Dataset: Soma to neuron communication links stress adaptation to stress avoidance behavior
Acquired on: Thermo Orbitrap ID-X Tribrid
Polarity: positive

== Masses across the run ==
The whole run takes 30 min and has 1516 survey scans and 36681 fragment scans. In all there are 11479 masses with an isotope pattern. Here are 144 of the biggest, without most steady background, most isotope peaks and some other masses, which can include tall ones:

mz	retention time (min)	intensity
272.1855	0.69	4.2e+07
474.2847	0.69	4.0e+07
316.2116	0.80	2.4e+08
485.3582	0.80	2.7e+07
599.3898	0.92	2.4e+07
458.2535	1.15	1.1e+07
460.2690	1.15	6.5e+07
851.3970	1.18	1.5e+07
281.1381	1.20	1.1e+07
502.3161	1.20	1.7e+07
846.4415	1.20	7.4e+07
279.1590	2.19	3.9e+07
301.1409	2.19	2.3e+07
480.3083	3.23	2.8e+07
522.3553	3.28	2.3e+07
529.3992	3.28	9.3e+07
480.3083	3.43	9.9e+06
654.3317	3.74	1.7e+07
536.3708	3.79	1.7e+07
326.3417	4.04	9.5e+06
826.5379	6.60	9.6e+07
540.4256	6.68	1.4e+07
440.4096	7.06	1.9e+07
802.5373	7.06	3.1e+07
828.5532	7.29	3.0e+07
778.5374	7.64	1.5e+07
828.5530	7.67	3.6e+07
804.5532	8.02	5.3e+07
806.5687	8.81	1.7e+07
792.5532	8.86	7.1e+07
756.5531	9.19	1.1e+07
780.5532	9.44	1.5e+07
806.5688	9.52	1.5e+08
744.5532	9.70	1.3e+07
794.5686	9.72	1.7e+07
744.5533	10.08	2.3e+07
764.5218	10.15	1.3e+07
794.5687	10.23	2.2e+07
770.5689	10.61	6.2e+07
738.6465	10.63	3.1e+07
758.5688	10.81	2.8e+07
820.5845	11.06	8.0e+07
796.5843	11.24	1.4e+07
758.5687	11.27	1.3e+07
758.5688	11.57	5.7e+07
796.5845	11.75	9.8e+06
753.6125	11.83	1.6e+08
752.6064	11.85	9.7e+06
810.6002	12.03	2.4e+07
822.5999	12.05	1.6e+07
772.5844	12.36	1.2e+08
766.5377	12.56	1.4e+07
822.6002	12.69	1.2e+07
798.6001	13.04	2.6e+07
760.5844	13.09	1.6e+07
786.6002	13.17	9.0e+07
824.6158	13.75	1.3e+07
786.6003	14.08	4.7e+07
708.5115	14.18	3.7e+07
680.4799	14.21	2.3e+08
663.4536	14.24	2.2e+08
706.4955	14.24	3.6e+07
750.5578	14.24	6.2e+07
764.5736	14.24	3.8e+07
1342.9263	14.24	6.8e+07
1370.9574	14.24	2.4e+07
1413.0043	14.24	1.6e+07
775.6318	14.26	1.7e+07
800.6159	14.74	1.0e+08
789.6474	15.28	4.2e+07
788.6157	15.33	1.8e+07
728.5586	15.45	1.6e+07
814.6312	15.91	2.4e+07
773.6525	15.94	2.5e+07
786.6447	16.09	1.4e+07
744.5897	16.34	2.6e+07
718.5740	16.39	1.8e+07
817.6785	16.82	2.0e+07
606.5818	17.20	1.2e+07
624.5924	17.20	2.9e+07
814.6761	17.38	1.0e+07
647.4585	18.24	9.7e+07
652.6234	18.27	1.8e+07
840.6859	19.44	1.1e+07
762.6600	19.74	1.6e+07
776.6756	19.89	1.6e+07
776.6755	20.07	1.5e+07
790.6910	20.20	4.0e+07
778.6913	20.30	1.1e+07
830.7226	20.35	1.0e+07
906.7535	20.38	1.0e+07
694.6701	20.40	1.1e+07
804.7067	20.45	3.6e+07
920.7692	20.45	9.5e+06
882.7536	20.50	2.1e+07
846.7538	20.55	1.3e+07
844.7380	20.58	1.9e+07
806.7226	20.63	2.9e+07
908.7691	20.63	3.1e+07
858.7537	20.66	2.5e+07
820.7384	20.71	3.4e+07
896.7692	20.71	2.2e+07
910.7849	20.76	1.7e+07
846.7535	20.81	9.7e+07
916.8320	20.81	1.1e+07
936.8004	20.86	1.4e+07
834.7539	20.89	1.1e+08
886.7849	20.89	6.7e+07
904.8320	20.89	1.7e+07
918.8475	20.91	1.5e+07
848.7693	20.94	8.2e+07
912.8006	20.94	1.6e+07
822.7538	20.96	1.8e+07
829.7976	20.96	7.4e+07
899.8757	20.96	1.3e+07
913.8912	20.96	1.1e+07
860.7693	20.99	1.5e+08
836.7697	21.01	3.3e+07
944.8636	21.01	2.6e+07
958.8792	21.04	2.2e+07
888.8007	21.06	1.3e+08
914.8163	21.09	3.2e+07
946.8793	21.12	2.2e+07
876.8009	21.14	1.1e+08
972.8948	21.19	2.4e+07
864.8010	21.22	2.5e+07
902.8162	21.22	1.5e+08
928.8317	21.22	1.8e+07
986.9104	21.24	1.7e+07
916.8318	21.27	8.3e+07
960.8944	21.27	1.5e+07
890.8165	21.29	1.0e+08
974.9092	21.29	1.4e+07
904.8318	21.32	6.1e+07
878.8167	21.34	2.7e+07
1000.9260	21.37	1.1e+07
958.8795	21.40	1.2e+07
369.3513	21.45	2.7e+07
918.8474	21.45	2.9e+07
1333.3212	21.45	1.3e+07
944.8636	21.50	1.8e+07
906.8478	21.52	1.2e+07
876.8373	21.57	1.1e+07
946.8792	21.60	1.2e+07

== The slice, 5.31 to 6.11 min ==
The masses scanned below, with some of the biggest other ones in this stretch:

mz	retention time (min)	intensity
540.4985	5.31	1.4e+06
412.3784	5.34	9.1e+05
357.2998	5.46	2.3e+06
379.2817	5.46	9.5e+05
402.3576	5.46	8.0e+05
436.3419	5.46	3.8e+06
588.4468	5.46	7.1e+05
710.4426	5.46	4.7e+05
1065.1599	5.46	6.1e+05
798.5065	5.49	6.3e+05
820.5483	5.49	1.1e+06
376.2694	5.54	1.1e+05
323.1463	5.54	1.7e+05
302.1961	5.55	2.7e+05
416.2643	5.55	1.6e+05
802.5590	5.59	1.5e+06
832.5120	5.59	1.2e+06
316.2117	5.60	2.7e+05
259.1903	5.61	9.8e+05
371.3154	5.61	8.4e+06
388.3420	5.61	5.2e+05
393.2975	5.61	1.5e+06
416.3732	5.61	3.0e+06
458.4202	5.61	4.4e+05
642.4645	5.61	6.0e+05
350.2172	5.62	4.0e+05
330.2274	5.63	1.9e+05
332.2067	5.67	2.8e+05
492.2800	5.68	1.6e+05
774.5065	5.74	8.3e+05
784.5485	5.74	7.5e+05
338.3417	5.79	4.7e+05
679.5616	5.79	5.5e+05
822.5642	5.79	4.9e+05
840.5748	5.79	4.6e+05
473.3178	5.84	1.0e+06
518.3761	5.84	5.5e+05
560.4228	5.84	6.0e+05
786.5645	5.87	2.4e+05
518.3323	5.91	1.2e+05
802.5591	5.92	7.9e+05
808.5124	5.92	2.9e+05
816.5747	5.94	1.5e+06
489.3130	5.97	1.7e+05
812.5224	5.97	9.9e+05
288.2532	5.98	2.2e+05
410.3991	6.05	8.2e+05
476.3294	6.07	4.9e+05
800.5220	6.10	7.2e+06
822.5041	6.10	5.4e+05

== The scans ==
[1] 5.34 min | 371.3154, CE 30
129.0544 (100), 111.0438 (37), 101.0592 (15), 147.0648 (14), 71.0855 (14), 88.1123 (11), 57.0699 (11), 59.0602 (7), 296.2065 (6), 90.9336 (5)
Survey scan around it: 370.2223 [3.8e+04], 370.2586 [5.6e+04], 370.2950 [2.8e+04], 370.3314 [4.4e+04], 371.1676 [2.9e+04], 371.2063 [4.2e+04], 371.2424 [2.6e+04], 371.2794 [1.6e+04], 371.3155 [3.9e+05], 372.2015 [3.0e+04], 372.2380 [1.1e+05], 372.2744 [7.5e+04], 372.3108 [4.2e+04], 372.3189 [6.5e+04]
Level 2: Di(2-ethylhexyl) adipate | C22H42O4 | [M+H]+ | CCCCC(CC)COC(=O)CCCCC(=O)OCC(CC)CCCC.
Peak assignments:
147.0648: C6H11O4+
129.0544: C6H9O3+
111.0438: C6H7O2+
101.0592: C5H9O2+
71.0855: C5H11+
57.0699: C4H9+ (piece *CCCC)

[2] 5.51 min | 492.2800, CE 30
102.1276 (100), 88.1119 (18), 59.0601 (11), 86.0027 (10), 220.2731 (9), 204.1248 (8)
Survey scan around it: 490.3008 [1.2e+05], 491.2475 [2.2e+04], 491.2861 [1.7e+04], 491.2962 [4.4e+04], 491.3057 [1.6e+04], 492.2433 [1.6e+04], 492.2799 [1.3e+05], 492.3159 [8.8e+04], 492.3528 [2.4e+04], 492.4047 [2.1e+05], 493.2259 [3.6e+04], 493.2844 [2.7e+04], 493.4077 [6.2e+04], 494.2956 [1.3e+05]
Fragments with one fitting formula: 102.1276 C6H16N+, 88.1119 C5H14N+, 59.0601 C2H7N2+. The spectrum may be mixed.

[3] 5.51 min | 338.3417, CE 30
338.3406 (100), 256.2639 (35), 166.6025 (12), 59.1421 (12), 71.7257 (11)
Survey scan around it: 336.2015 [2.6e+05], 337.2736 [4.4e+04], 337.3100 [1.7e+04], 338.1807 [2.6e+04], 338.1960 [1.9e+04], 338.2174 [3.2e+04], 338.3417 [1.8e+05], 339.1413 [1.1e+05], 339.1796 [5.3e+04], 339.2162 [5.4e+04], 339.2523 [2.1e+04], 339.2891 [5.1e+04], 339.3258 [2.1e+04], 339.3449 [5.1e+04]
The ion is C22H44NO+. A better scan would help confirm this. The spectrum may be mixed.
Peak assignments:
338.3406: C22H44NO+ (precursor)
256.2639: C16H34NO+
Possible structures for C22H43NO [M+H]+ (probability):
N-cyclohexylhexadecanamide, CCCCCCCCCCCCCCCC(=O)NC1CCCCC1: 16%
something else: 84%

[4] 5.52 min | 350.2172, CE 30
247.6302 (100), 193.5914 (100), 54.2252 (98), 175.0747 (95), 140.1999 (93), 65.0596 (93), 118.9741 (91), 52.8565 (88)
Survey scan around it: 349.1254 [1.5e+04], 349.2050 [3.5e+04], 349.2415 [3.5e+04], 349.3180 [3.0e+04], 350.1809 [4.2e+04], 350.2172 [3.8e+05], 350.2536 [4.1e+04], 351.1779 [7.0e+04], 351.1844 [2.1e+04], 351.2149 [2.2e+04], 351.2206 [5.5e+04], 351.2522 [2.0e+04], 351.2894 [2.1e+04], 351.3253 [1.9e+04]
Tentative composition C16H32NO7+. This ion alone may not settle the call. Much of the strong signal is not assigned to this ion.

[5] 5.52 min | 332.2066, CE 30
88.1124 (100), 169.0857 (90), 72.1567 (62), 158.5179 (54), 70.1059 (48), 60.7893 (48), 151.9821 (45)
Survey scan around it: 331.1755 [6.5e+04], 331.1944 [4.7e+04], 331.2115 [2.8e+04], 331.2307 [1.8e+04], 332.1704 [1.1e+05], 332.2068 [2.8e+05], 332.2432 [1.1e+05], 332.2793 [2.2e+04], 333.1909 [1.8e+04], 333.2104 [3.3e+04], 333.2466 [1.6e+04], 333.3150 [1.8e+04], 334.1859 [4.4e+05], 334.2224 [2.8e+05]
The ion is C16H30NO6+. A better scan would help confirm this. Much of the strong signal is not assigned to this ion.

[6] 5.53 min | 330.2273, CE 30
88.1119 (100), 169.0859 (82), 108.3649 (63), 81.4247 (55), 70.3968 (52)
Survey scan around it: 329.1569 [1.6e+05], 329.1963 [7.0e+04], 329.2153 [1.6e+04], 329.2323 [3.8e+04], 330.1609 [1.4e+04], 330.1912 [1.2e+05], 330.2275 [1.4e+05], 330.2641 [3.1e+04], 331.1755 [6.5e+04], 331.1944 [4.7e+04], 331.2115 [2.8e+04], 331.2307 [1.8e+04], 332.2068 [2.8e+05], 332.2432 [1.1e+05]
Tentative composition C17H32NO5+. A better scan would help confirm this. The spectrum may be mixed.
Peak assignments:
169.0859: C9H13O3+
88.1119: C5H14N+
Possible structures for C17H28O5 [M+NH4]+ (probability):
Arteether, CCOC1OC2OC3(C)CCC4C(C)CCC(C1C)C24OO3: 21%
something else: 79%

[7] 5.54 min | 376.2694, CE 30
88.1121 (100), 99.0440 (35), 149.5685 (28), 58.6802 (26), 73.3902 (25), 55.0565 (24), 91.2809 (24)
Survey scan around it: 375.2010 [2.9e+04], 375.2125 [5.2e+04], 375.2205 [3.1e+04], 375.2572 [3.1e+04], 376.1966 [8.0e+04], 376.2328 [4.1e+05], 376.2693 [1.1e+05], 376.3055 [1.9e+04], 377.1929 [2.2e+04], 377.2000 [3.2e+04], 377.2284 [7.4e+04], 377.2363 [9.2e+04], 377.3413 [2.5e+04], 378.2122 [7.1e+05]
Tentative composition C19H38NO6+. A better scan would help confirm this. The spectrum may be mixed.
Peak assignments:
99.0440: C5H7O2+
88.1121: C5H14N+

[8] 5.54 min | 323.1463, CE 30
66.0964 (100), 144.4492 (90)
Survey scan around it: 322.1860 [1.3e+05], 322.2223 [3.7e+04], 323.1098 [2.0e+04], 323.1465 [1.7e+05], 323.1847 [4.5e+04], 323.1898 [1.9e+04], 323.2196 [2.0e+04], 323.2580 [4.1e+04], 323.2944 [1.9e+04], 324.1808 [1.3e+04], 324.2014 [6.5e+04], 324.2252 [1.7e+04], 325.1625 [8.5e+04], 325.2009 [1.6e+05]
The ion is C15H24NaO6+. This ion alone may not settle the call. Much of the strong signal is not assigned to this ion.

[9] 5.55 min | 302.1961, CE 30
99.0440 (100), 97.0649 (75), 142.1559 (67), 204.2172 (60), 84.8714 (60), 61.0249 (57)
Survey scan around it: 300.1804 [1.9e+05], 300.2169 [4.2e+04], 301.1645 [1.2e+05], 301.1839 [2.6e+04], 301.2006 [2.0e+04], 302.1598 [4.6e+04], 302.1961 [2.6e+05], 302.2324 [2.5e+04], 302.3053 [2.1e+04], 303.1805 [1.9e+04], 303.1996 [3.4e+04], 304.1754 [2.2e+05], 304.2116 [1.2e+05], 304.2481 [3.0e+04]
Tentative composition C15H28NO5+. Much of the strong signal is not assigned to this ion.

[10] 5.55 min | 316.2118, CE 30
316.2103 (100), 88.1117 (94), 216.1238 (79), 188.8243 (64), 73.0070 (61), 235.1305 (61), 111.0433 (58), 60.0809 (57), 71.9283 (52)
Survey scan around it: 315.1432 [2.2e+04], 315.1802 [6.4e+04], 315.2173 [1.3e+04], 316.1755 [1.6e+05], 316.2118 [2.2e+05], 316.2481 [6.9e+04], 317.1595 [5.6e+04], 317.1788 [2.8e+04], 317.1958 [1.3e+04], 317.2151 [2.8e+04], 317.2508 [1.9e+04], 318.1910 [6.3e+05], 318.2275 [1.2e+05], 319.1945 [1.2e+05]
Tentative composition C16H30NO5+. A better scan would help confirm this. The spectrum may be mixed.
Peak assignments:
316.2103: C16H30NO5+ (precursor)
111.0433: C6H7O2+
88.1117: C5H14N+
60.0809: C3H10N+

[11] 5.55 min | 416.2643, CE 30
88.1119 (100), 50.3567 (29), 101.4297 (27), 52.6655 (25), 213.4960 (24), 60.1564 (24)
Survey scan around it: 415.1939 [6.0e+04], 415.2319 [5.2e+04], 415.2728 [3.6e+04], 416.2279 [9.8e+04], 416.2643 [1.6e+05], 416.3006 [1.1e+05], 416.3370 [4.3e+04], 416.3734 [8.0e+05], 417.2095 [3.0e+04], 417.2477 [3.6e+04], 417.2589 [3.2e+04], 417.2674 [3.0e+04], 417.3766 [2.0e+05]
Tentative composition C21H38NO7+. This ion alone may not settle the call. Much of the strong signal is not assigned to this ion. The spectrum may be mixed.

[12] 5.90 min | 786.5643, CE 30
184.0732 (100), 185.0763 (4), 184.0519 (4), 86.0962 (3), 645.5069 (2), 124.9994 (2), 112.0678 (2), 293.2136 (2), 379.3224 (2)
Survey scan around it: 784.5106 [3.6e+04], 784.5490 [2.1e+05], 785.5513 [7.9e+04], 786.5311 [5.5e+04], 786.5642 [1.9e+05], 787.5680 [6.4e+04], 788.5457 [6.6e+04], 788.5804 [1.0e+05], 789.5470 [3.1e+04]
Tentative composition C43H81NO9P+.
Peak assignments:
184.0732: C5H15NO4P+

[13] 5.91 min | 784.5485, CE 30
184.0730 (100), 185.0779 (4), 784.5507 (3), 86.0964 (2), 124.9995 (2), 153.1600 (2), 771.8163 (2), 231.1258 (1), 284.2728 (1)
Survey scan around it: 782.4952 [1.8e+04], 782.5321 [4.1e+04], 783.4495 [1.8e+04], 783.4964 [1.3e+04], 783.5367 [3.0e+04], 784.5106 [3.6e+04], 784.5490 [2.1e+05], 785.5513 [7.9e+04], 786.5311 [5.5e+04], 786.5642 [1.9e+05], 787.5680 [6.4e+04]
Tentative composition C43H79NO9P+.
Peak assignments:
784.5507: C43H79NO9P+ (precursor)
184.0730: C5H15NO4P+

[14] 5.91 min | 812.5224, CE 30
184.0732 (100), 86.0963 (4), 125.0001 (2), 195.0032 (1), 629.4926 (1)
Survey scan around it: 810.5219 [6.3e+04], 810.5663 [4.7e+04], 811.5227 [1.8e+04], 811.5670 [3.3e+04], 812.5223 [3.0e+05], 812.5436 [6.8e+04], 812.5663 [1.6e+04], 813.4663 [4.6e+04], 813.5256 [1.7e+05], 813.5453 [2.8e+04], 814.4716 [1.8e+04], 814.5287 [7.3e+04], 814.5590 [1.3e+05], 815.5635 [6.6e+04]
The ion is C47H75NO8P+. This ion alone may not settle the call.
Peak assignments:
184.0732: C5H15NO4P+

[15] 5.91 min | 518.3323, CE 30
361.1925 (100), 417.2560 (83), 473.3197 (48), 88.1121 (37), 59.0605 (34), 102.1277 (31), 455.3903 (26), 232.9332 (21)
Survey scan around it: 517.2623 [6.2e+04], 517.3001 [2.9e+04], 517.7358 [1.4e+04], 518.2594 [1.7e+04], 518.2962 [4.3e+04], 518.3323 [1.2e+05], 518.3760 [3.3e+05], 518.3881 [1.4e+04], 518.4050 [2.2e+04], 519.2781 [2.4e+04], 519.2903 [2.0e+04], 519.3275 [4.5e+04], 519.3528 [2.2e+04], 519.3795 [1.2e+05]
Fragments with one fitting formula: 102.1277 C6H16N+, 88.1121 C5H14N+, 59.0605 C2H7N2+. The spectrum may be mixed.

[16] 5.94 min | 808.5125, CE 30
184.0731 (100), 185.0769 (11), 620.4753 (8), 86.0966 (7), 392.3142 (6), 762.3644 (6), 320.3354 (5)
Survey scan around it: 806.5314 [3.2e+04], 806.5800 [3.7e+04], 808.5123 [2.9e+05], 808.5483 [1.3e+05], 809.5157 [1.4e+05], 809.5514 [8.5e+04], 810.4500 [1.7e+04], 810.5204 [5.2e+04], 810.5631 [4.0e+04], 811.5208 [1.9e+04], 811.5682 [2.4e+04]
[M+H]+ of PS 38:6, C44H74NO10P.
Peak assignments:
392.3142: C24H42NO3+
184.0731: C5H15NO4P+
86.0966: C5H12N+

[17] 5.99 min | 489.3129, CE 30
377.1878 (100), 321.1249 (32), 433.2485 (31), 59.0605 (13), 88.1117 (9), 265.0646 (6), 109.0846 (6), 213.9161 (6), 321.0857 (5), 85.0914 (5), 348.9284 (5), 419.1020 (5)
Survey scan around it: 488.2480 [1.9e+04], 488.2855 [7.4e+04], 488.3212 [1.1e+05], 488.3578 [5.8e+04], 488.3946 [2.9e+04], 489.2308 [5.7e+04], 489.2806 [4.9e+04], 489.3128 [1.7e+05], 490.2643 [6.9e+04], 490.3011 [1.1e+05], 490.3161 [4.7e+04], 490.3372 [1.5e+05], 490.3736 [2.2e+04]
C29H46O4P+; most likely C29H45O4P as [M+H]+. No structure assigned. Class: Organic phosphoric acids and derivatives.
Peak assignments:
433.2485: C25H38O4P+
377.1878: C21H30O4P+
321.1249: C17H22O4P+

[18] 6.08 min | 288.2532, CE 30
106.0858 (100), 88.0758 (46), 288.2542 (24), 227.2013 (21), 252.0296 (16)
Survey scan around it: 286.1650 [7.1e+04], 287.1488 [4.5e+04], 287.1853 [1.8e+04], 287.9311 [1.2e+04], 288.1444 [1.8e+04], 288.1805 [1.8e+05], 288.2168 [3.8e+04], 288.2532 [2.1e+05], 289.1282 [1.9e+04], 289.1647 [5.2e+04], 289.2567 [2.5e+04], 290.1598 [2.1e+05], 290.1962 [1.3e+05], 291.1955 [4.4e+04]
[M+H]+ of C16H33NO3: Lauryl diethanolamide, CCCCCCCCCCCC(=O)N(CCO)CCO, or an isomer much like it.
Peak assignments:
288.2542: C16H34NO3+ (precursor)
106.0858: C4H12NO2+
88.0758: C4H10NO+
Possible structures for C16H33NO3 [M+H]+ (probability):
Lauryl diethanolamide, CCCCCCCCCCCC(=O)N(CCO)CCO: 16%
something else: 84%

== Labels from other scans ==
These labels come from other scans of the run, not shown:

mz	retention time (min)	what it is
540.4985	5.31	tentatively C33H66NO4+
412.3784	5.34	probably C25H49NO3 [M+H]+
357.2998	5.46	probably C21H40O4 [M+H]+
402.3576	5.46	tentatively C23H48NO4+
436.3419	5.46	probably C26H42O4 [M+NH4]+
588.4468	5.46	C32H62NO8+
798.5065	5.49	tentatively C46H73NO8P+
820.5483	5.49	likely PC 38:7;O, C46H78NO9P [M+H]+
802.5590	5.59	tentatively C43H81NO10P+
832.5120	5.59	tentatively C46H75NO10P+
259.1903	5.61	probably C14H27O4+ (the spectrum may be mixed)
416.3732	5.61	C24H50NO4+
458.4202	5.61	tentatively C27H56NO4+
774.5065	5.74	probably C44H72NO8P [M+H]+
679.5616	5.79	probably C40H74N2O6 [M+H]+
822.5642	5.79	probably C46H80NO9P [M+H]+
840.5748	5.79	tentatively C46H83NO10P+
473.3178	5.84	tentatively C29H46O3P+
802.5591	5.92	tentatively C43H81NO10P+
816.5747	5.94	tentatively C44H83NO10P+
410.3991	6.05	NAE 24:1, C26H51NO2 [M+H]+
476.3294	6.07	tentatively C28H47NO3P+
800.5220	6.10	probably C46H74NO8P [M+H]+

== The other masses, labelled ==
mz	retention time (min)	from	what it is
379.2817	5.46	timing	probably [M+Na]+ of the molecule that gives 357.2998 (C21H40O4)
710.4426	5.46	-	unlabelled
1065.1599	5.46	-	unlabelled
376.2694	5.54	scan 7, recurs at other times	tentatively C19H38NO6+ (the spectrum may be mixed) (perhaps background, or a peak's tail)
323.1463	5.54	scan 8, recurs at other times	probably C15H24NaO6+ (the spectrum may be mixed) (perhaps background, or a peak's tail)
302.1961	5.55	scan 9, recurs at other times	tentatively C15H28NO5+ (the spectrum may be mixed) (perhaps background, or a peak's tail)
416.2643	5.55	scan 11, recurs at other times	tentatively C21H38NO7+ (the spectrum may be mixed) (perhaps background, or a peak's tail)
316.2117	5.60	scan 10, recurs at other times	tentatively C16H30NO5+ (the spectrum may be mixed) (perhaps background, or a peak's tail)
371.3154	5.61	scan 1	putatively Di(2-ethylhexyl) adipate, C22H42O4 [M+H]+, usually a lab contaminant
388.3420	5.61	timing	probably [M+NH4]+ of the molecule that gives 371.3154 (putatively Di(2-ethylhexyl) adipate), usually a lab contaminant
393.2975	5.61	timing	probably [M+Na]+ of the molecule that gives 371.3154 (putatively Di(2-ethylhexyl) adipate), usually a lab contaminant
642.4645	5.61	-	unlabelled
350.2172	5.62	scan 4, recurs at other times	tentatively C16H32NO7+ (the spectrum may be mixed) (perhaps background, or a peak's tail)
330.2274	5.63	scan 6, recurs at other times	tentatively C17H32NO5+ (the spectrum may be mixed) (perhaps background, or a peak's tail)
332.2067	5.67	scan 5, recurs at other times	probably C16H30NO6+ (the spectrum may be mixed) (perhaps background, or a peak's tail)
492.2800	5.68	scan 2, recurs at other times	unlabelled (perhaps background, or a peak's tail)
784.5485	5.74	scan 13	tentatively C43H79NO9P+
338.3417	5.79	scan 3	probably C22H44NO+ (the spectrum may be mixed)
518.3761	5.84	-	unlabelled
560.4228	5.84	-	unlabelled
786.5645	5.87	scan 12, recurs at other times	tentatively C43H81NO9P+ (perhaps background, or a peak's tail)
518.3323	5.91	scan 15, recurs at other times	unlabelled (perhaps background, or a peak's tail)
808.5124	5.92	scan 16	PS 38:6, C44H74NO10P [M+H]+
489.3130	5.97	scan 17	probably C29H45O4P [M+H]+
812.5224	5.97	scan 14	probably C47H75NO8P+
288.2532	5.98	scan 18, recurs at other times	Lauryl diethanolamide or an isomer, C16H33NO3 [M+H]+, usually a lab contaminant (perhaps background, or a peak's tail)
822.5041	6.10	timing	probably [M+Na]+ of the molecule that gives 800.5220 (C46H74NO8P)

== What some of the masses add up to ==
- At 5.46 min, 2 masses probably come from one molecule, C21H40O4: 357.2998 [M+H]+ and 379.2817 [M+Na]+.
- At 5.61 min, 3 masses probably come from one molecule, putatively Di(2-ethylhexyl) adipate (C22H42O4), usually a lab contaminant: 371.3154 [M+H]+, 393.2975 [M+Na]+ and 388.3420 [M+NH4]+.
- At 6.10 min, 2 masses probably come from one molecule, C46H74NO8P: 800.5220 [M+H]+ and 822.5041 [M+Na]+.